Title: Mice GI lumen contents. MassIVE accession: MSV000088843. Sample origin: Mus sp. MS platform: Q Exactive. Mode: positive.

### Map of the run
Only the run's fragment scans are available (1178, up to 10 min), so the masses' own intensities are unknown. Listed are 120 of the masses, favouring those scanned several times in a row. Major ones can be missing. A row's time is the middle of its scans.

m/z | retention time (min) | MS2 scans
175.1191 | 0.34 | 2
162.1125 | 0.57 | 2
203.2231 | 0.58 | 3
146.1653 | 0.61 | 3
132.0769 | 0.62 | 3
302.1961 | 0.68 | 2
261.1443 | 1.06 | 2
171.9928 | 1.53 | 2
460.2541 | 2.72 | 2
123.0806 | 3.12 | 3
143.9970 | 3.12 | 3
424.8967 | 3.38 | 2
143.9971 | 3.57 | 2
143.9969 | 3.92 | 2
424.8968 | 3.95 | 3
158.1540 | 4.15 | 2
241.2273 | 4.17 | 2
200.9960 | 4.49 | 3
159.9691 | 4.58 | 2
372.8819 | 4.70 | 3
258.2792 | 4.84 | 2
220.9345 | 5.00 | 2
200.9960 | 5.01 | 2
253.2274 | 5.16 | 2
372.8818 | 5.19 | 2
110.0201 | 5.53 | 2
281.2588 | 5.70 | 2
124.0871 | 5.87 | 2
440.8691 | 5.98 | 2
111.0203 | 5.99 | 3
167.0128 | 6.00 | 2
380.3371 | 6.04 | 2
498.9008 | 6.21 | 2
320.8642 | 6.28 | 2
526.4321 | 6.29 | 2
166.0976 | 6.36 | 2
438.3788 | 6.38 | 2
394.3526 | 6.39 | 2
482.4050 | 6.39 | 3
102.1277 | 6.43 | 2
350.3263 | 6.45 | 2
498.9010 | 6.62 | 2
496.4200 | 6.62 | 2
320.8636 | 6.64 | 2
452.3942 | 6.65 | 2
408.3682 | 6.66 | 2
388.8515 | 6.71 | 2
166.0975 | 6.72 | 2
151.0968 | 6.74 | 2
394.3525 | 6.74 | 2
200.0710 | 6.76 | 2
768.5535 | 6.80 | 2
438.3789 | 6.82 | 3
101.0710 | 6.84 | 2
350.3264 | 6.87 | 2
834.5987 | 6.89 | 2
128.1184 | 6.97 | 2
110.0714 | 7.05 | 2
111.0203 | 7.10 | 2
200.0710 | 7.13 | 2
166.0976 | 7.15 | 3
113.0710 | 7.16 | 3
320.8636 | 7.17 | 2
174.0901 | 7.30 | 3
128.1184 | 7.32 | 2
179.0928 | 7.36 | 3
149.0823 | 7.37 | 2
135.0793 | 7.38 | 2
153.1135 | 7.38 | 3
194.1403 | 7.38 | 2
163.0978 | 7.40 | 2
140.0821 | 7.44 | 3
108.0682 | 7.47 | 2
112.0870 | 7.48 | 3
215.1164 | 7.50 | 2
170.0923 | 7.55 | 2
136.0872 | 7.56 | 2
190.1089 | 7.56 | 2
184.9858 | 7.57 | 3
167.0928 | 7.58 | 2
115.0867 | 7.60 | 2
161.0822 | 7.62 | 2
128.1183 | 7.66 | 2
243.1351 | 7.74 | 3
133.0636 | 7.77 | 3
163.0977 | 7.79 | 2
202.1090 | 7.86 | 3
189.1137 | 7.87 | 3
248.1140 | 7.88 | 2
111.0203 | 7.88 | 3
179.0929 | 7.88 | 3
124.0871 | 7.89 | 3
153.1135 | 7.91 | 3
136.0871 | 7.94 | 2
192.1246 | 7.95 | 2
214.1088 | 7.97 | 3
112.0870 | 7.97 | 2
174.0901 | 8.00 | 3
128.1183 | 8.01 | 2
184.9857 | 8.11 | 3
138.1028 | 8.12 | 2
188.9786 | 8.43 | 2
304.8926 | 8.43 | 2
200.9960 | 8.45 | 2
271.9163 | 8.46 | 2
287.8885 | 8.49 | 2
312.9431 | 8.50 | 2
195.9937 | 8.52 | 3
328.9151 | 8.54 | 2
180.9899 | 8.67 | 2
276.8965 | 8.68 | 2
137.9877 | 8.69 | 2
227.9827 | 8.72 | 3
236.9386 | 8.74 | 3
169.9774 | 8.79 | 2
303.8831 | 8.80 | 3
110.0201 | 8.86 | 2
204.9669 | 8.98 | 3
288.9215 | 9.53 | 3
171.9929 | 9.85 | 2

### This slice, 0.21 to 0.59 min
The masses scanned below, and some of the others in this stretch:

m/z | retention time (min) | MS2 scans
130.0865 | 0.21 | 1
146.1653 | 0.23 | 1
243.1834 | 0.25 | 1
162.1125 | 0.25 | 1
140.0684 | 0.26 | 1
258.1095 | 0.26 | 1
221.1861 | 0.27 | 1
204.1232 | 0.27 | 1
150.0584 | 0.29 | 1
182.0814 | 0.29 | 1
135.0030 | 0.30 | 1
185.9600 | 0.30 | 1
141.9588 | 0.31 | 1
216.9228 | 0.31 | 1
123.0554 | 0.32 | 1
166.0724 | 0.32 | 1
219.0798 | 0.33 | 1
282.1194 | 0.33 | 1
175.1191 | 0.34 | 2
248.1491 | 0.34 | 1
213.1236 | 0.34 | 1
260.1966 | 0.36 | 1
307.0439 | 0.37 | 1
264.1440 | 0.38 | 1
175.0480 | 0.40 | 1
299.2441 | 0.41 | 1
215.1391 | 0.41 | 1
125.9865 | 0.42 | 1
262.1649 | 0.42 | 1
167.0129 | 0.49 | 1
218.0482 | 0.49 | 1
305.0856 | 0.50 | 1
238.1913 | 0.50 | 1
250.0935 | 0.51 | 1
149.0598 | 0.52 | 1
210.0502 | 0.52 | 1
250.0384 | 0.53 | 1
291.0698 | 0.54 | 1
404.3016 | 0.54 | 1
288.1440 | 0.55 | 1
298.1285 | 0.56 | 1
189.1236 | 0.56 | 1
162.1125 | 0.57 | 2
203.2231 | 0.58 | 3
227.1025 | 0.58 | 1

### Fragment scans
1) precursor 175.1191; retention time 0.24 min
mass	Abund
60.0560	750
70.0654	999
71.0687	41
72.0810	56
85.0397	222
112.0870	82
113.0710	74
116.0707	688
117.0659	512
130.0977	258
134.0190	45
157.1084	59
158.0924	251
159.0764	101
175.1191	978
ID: [M+H]+, C6H14N4O2, N=C(N)NCCCC(N)C(=O)O, Arginine [level 2] Stereochemistry is not determined.
Annotated peaks: 175.1191 = precursor; 158.0924 = C6H12N3O2+ (loss of NH3); 157.1084 = C6H13N4O+ (loss of H2O); 130.0977 = C5H12N3O+ (loss of CH3NO); 116.0707 = C5H10NO2+ (piece *CCCC(N)C(=O)O); 113.0710 = C5H9N2O+ (loss of CH6N2O); 112.0870 = C5H10N3+ (loss of CH5NO2); 72.0810 = C4H10N+; 70.0654 = C4H8N+

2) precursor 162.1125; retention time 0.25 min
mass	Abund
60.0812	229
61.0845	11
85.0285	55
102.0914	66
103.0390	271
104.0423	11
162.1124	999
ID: The ion is C7H16NO3+.
Annotated peaks: 162.1124 = precursor; 103.0390 = C4H7O3+ (loss of C3H9N); 102.0914 = C5H12NO+ (loss of C2H4O2); 85.0285 = C4H5O2+; 60.0812 = C3H10N+

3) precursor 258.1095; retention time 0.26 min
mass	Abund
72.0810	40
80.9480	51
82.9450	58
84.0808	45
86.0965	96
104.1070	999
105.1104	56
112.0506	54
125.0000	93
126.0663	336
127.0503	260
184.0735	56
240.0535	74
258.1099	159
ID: The ion is C8H21NO6P+.
Annotated peaks: 258.1099 = precursor; 184.0735 = C5H15NO4P+ (loss of C3H6O2); 125.0000 = C2H6O4P+; 104.1070 = C5H14NO+; 86.0965 = C5H12N+; 84.0808 = C5H10N+; 72.0810 = C4H10N+

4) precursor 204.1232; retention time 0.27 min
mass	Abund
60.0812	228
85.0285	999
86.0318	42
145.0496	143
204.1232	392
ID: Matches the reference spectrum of Acetylcarnitine. Formula C9H18NO4, ion [M]+, structure CC(=O)OC(CC(=O)O)C[N+](C)(C)C.
Annotated peaks: 204.1232 = precursor; 145.0496 = C6H9O4+ (piece *CC(CC(=O)O)OC(C)=O); 85.0285 = C4H5O2+ acylcarnitine marker; 60.0812 = C3H10N+ protonated trimethylamine

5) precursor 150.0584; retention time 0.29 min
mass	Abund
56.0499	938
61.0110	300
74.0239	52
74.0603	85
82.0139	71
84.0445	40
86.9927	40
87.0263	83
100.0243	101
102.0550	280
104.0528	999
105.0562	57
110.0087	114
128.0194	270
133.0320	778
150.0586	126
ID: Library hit: Methionine; C5H11NO2S; [M+H]+; CSCCC(N)C(=O)O.
Annotated peaks: 150.0586 = precursor; 133.0320 = C5H9O2S+ (loss of NH3); 104.0528 = C4H10NS+ (loss of CH2O2); 102.0550 = C4H8NO2+ (loss of CH4S); 87.0263 = C4H7S+ (loss of CH5NO2); 84.0445 = C4H6NO+; 74.0603 = C3H8NO+ (loss of C2H4OS); 74.0239 = C2H4NO2+ (loss of C3H8S); 61.0110 = C2H5S+ (loss of C3H7NO2); 56.0499 = C3H6N+ (loss of C2H6O2S)

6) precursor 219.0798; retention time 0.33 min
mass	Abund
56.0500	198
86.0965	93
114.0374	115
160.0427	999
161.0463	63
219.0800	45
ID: Ion C8H15N2O3S+, likely [M+H]+ of C8H14N2O3S; structure open. Class: Carboxylic acids and derivatives.
Annotated peaks: 219.0800 = precursor; 160.0427 = C6H10NO2S+ (loss of C2H5NO); 114.0374 = C5H8NS+; 86.0965 = C5H12N+; 56.0500 = C3H6N+

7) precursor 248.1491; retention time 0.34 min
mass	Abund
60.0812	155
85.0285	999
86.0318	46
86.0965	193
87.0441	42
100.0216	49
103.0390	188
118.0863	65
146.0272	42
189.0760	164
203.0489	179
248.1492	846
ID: [M+H]+ of CAR 4:0;O, C11H21NO5 (rule-based lipid annotation).
Annotated peaks: 248.1492 = precursor; 189.0760 = C8H13O5+ (loss of C3H9N); 118.0863 = C5H12NO2+; 103.0390 = C4H7O3+; 87.0441 = C4H7O2+; 86.0965 = C5H12N+; 85.0285 = C4H5O2+; 60.0812 = C3H10N+

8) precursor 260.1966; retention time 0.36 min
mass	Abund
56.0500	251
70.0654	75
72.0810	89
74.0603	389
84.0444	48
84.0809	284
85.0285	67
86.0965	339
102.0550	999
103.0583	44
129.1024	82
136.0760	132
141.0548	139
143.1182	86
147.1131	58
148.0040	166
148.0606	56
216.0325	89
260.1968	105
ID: Ion C12H26N3O3+, likely [M+H]+ of C12H25N3O3; structure open.
Annotated peaks: 260.1968 = precursor; 147.1131 = C6H15N2O2+; 143.1182 = C7H15N2O+; 141.0548 = C7H9O3+; 136.0760 = C8H10NO+; 129.1024 = C6H13N2O+; 102.0550 = C4H8NO2+; 86.0965 = C5H12N+; 85.0285 = C4H5O2+; 84.0809 = C5H10N+; 84.0444 = C4H6NO+; 74.0603 = C3H8NO+; 72.0810 = C4H10N+; 70.0654 = C4H8N+; 56.0500 = C3H6N+

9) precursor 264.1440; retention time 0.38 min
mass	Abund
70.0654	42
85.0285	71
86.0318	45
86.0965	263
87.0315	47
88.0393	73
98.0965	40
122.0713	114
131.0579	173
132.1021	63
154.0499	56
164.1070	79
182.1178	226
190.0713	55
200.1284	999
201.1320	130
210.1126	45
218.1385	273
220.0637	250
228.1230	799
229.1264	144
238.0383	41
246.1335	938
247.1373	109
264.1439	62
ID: Ion C11H22NO6+, likely [M+H]+ of C11H21NO6; structure open.
Annotated peaks: 264.1439 = precursor; 246.1335 = C11H20NO5+ (loss of H2O); 228.1230 = C11H18NO4+ (loss of 2 H2O); 218.1385 = C10H20NO4+ (loss of CH2O2); 210.1126 = C11H16NO3+ (loss of 3 H2O); 200.1284 = C10H18NO3+ (loss of CH2O2 + H2O); 190.0713 = C7H12NO5+ (loss of C4H10O); 182.1178 = C10H16NO2+; 164.1070 = C10H14NO+; 132.1021 = C6H14NO2+; 98.0965 = C6H12N+; 88.0393 = C3H6NO2+; 86.0965 = C5H12N+; 85.0285 = C4H5O2+; 70.0654 = C4H8N+
Ranked candidates for C11H21NO6 [M+H]+: CC(C)CC(NCC(=O)C(O)C(O)CO)C(=O)O: 0.19; CC(C)CC(NCC1(O)OCC(O)C1O)C(=O)O (in silico): 0.06; other: 0.75

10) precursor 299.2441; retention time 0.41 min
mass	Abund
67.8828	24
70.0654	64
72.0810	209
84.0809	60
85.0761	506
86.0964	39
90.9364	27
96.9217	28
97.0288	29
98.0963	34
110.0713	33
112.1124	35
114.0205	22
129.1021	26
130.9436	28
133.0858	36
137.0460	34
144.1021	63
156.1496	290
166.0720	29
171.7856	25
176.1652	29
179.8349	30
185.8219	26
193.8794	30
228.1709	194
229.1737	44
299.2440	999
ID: Tentative formulas, best first: C15H31N4O2+, score 0.30. Low-mass fragments fit 156.1496 C8H18N3+, 144.1021 C7H14NO2+, 129.1021 C6H13N2O+, 112.1124 C7H14N+, 110.0713 C5H8N3+, 98.0963 C6H12N+, 97.0288 C5H5O2+, 86.0964 C5H12N+, 85.0761 C4H9N2+, 84.0809 C5H10N+, 72.0810 C4H10N+, 70.0654 C4H8N+.

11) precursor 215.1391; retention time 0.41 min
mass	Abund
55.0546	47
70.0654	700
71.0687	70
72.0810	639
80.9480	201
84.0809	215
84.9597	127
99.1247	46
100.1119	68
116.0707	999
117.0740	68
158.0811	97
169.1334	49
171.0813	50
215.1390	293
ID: C10H18N2O3, [M+H]+: Valylproline or an isomer (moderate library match). CC(C)C(N)C(=O)N1CCCC1C(=O)O.
Annotated peaks: 215.1390 = precursor; 116.0707 = C5H10NO2+ (loss of C5H9NO); 84.0809 = C5H10N+; 72.0810 = C4H10N+; 70.0654 = C4H8N+; 55.0546 = C4H7+

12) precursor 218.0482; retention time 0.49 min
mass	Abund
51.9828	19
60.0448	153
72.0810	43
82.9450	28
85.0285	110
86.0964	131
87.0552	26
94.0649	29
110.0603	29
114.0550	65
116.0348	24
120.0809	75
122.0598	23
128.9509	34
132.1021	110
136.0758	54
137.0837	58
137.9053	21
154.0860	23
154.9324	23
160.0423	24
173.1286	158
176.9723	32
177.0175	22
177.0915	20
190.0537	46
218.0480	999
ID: Neutral losses: CO to 190.0537. Low-mass fragments fit 136.0758 C8H10NO+, 120.0809 C8H10N+, 116.0348 C4H6NO3+, 114.0550 C5H8NO2+, 110.0603 C6H8NO+, 94.0649 C6H8N+, 85.0285 C4H5O2+, 72.0810 C4H10N+, 60.0448 C2H6NO+.

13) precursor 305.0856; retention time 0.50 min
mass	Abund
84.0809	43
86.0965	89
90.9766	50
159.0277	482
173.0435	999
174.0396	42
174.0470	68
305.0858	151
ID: Ion C11H14N4NaO5+, likely [M+Na]+ of C11H14N4O5; structure open.
Annotated peaks: 305.0858 = precursor; 174.0396 = C6H8NO5+; 173.0435 = C6H6N4NaO+; 159.0277 = C5H4N4NaO+; 86.0965 = C5H12N+; 84.0809 = C5H10N+
Ranked candidates for C11H14N4O5 [M+Na]+: 1-Methylinosine, Cn1cnc2c(ncn2C2OC(CO)C(O)C2O)c1=O: 0.11; 6-O-methylinosine, COc1ncnc2c1ncn2C1OC(CO)C(O)C1O: 0.05; other: 0.84

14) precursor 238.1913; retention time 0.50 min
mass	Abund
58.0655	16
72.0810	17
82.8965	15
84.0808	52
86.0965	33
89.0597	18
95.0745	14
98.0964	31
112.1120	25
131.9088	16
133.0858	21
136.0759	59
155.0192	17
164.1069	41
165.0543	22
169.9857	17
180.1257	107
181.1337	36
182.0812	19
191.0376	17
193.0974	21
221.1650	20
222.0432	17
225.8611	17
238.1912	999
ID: Best ion formula, uncertain: C13H24N3O+.
Annotated peaks: 238.1912 = precursor; 221.1650 = C13H21N2O+ (loss of NH3); 181.1337 = C10H17N2O+ (loss of C3H7N); 180.1257 = C10H16N2O+•; 164.1069 = C10H14NO+ (loss of C3H10N2); 136.0759 = C8H10NO+; 112.1120 = C7H14N+; 98.0964 = C6H12N+; 86.0965 = C5H12N+; 84.0808 = C5H10N+; 72.0810 = C4H10N+; 58.0655 = C3H8N+

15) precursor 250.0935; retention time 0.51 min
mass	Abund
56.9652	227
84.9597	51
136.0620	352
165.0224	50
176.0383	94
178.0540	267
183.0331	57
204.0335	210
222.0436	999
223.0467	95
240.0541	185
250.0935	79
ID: Best ion formula, uncertain: C10H12N5O3+. Another ion of the same compound would help confirm this. Much of the strong signal is not assigned to this ion.

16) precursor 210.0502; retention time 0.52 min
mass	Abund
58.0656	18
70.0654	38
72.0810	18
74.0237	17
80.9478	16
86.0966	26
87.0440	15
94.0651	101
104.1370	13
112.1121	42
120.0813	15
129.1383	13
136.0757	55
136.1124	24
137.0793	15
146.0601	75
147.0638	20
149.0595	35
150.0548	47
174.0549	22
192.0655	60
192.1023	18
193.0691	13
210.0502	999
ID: Low-mass fragments fit 87.0440 C4H7O2+, 74.0237 C2H4NO2+, 58.0656 C3H8N+.

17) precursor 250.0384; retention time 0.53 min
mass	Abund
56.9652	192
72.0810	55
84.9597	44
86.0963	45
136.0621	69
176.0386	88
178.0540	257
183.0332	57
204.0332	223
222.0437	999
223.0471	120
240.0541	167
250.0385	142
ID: Likely calcium adduct ion: CaC10H12NO4+.

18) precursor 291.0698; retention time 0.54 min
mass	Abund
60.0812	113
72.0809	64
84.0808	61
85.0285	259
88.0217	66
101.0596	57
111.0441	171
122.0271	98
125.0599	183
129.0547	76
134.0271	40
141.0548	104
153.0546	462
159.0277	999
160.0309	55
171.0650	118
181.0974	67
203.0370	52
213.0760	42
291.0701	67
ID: [M+Na]+ of C10H12N4O5; best candidate, uncertain: Inosine, O=c1nc[nH]c2c1ncn2C1OC(CO)C(O)C1O.
Annotated peaks: 291.0701 = precursor; 159.0277 = C5H4N4NaO+; 153.0546 = C8H9O3+; 141.0548 = C7H9O3+; 129.0547 = C6H9O3+; 125.0599 = C7H9O2+; 111.0441 = C6H7O2+; 101.0596 = C5H9O2+; 85.0285 = C4H5O2+; 84.0808 = C5H10N+; 72.0809 = C4H10N+
Ranked candidates for C10H12N4O5 [M+Na]+: Inosine, O=c1nc[nH]c2c1ncn2C1OC(CO)C(O)C1O: 0.61; Allopurinol riboside, OCC1OC(n2ncc3c(O)ncnc32)C(O)C1O: 0.10; other: 0.29

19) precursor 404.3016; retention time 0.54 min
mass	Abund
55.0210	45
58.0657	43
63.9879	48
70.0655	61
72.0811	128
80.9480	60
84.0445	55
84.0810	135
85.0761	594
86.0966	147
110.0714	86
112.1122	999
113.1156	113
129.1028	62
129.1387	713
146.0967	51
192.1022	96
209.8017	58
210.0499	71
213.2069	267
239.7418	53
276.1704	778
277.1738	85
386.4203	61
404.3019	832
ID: Tentative formulas, best first: C22H38N5O2+, score 0.15. Low-mass fragments fit 146.0967 C10H12N+, 129.1387 C7H17N2+, 129.1028 C6H13N2O+, 112.1122 C7H14N+, 110.0714 C5H8N3+, 86.0966 C5H12N+, 85.0761 C4H9N2+, 84.0810 C5H10N+, 84.0445 C4H6NO+, 72.0811 C4H10N+, 70.0655 C4H8N+.

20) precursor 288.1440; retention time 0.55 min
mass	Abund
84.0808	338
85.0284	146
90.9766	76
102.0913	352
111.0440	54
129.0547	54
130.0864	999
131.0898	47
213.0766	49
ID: Tentative formulas, best first: C13H22NO6+, score 0.73. If C13H22NO6+: assigned ions: 213.0766 C10H13O5+, 130.0864 C6H12NO2+, 129.0547 C6H9O3+, 111.0440 C6H7O2+, 102.0913 C5H12NO+, 85.0284 C4H5O2+, 84.0808 C5H10N+.

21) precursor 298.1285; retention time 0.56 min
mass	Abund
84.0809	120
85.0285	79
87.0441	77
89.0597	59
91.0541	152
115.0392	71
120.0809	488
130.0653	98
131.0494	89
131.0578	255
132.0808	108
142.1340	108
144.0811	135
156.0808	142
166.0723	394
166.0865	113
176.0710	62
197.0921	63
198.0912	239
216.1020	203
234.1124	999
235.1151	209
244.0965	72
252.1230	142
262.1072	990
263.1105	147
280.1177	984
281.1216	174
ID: Ion C14H20NO6+, likely [M+H]+ of C14H19NO6; structure open.
Annotated peaks: 280.1177 = C14H18NO5+ (loss of H2O); 262.1072 = C14H16NO4+ (loss of 2 H2O); 252.1230 = C13H18NO4+ (loss of CH2O2); 244.0965 = C14H14NO3+ (loss of 3 H2O); 234.1124 = C13H16NO3+ (loss of CH2O2 + H2O); 216.1020 = C13H14NO2+; 198.0912 = C13H12NO+; 176.0710 = C10H10NO2+; 166.0865 = C9H12NO2+; 156.0808 = C11H10N+; 144.0811 = C10H10N+; 132.0808 = C9H10N+; 131.0494 = C9H7O+; 130.0653 = C9H8N+; 120.0809 = C8H10N+; 115.0392 = C5H7O3+; 91.0541 = C7H7+; 89.0597 = C4H9O2+; 87.0441 = C4H7O2+; 85.0285 = C4H5O2+; 84.0809 = C5H10N+
Ranked candidates for C14H19NO6 [M+H]+: O=C(O)C(Cc1ccccc1)NCC1(O)OCC(O)C1O: 0.24; O=C(O)C(Cc1ccccc1)NCC(=O)C(O)C(O)CO: 0.19; other: 0.57

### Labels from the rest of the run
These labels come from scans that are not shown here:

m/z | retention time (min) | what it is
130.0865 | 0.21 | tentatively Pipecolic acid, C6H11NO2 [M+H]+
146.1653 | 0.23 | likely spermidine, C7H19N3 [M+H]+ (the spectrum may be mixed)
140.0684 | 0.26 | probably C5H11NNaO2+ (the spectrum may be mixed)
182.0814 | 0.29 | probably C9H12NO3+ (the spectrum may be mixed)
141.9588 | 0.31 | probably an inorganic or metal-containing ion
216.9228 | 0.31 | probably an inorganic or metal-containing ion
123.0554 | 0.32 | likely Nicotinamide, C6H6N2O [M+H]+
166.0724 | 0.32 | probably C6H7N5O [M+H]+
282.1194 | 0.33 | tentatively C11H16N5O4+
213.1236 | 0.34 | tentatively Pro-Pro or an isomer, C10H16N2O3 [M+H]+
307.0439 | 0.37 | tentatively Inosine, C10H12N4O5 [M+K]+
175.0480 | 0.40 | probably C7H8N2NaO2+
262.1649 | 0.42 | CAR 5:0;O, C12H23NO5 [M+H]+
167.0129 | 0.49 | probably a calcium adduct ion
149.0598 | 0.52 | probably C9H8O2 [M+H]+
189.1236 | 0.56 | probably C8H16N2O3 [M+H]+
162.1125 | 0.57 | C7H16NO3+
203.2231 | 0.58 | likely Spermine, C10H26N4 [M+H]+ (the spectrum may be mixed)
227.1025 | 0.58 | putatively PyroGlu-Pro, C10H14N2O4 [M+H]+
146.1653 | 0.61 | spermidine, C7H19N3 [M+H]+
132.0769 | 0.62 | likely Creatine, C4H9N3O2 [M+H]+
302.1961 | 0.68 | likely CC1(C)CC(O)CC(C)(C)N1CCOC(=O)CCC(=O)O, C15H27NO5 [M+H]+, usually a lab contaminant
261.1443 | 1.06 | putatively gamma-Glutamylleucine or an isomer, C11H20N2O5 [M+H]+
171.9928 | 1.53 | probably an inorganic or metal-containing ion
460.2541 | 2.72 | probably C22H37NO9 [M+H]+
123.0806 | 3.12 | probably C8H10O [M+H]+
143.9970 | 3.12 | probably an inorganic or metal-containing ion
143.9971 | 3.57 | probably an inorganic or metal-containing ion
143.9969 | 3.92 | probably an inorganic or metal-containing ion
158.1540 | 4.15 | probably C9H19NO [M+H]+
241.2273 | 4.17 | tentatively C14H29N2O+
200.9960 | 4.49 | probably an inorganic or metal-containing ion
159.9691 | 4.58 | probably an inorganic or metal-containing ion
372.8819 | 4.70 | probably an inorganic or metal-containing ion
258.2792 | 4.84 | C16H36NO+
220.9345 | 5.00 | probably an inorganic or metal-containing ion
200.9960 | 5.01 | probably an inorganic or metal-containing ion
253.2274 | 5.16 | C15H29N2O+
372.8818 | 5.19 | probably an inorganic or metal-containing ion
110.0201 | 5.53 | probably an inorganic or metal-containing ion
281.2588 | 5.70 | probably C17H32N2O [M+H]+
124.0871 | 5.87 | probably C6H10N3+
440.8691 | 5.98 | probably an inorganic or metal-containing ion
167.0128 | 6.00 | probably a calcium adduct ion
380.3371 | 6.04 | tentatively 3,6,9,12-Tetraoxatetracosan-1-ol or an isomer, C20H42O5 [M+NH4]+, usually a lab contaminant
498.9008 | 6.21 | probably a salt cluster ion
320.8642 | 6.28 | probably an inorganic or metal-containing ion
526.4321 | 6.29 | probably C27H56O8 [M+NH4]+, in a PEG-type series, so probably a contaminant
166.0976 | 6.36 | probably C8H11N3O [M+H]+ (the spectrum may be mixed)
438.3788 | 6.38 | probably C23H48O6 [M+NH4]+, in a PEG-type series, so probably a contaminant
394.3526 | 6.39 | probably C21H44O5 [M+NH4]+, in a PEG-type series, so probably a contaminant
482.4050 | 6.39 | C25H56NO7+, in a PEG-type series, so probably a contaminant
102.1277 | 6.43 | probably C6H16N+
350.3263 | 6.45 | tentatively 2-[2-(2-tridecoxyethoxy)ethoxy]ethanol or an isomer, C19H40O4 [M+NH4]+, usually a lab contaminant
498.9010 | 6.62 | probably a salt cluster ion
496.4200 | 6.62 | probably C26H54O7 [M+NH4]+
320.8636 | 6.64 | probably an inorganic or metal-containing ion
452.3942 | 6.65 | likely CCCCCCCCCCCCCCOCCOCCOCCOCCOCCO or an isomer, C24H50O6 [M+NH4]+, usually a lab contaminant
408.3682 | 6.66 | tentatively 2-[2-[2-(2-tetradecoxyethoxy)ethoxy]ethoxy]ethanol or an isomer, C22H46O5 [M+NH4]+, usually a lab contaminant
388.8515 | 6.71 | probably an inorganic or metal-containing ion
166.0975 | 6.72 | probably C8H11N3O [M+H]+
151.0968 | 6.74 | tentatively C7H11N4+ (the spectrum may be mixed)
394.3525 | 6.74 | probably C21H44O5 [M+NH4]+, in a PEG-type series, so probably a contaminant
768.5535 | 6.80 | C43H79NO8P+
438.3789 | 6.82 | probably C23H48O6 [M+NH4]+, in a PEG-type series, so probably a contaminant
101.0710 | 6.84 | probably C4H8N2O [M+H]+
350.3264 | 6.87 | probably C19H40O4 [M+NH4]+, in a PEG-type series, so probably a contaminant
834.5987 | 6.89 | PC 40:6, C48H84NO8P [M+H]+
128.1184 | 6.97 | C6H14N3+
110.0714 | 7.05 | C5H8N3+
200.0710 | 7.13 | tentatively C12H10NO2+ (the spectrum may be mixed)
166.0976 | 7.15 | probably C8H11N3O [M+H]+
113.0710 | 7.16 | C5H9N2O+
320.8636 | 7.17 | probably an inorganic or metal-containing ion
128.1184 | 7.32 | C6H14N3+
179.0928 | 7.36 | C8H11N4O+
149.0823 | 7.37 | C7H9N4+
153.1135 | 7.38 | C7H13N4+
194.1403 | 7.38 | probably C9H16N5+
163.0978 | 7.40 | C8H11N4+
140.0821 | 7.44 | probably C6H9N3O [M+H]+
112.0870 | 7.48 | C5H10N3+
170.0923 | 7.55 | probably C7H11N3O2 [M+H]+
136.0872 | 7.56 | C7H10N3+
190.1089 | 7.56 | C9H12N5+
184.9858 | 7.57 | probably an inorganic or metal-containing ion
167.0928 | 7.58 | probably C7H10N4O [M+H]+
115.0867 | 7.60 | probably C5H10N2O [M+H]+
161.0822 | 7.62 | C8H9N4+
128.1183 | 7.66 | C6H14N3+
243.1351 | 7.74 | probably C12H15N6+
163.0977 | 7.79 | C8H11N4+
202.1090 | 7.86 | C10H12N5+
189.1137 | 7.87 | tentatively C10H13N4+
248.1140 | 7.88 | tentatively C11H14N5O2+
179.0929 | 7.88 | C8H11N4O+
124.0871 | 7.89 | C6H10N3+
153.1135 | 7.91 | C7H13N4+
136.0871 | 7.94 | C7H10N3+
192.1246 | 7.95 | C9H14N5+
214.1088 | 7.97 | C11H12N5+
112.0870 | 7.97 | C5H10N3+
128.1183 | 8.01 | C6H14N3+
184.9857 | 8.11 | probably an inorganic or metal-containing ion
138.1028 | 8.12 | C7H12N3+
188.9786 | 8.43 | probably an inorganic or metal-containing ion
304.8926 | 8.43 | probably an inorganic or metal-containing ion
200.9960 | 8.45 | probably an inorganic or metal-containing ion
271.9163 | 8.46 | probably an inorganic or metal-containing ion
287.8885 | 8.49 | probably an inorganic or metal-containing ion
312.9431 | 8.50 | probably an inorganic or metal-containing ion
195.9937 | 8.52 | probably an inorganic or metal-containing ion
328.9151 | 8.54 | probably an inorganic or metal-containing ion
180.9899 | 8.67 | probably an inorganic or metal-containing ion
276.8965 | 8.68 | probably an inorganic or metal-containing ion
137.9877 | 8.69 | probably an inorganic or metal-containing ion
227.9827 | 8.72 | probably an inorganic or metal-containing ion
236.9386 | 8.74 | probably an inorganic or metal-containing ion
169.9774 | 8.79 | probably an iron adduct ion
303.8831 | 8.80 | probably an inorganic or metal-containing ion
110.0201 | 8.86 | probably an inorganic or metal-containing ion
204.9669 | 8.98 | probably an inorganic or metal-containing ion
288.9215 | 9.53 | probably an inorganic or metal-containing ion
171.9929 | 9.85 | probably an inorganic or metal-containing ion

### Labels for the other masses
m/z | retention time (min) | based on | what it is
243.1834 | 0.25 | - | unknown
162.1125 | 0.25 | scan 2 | C7H16NO3+
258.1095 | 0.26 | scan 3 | C8H21NO6P+
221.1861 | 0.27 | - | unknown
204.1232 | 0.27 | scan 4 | putatively Acetylcarnitine, C9H18NO4 [M]+
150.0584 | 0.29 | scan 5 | putatively Methionine, C5H11NO2S [M+H]+
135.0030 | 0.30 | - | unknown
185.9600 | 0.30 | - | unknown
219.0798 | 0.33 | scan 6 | probably C8H14N2O3S [M+H]+
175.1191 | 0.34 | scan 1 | putatively Arginine, C6H14N4O2 [M+H]+
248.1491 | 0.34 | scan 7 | CAR 4:0;O, C11H21NO5 [M+H]+
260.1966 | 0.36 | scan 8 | probably C12H25N3O3 [M+H]+
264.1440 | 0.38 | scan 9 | probably C11H21NO6 [M+H]+
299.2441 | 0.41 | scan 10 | unknown
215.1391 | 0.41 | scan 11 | tentatively Valylproline or an isomer, C10H18N2O3 [M+H]+
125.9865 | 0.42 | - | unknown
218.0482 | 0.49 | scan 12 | unknown
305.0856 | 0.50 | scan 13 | probably C11H14N4O5 [M+Na]+
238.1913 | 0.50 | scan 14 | tentatively C13H24N3O+
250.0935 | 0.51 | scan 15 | tentatively C10H12N5O3+ (the spectrum may be mixed)
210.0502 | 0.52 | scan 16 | unknown
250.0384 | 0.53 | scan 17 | probably a calcium adduct ion
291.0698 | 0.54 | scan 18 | tentatively Inosine, C10H12N4O5 [M+Na]+
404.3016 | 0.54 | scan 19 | unknown
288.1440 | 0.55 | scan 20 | unknown
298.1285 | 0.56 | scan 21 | probably C14H19NO6 [M+H]+
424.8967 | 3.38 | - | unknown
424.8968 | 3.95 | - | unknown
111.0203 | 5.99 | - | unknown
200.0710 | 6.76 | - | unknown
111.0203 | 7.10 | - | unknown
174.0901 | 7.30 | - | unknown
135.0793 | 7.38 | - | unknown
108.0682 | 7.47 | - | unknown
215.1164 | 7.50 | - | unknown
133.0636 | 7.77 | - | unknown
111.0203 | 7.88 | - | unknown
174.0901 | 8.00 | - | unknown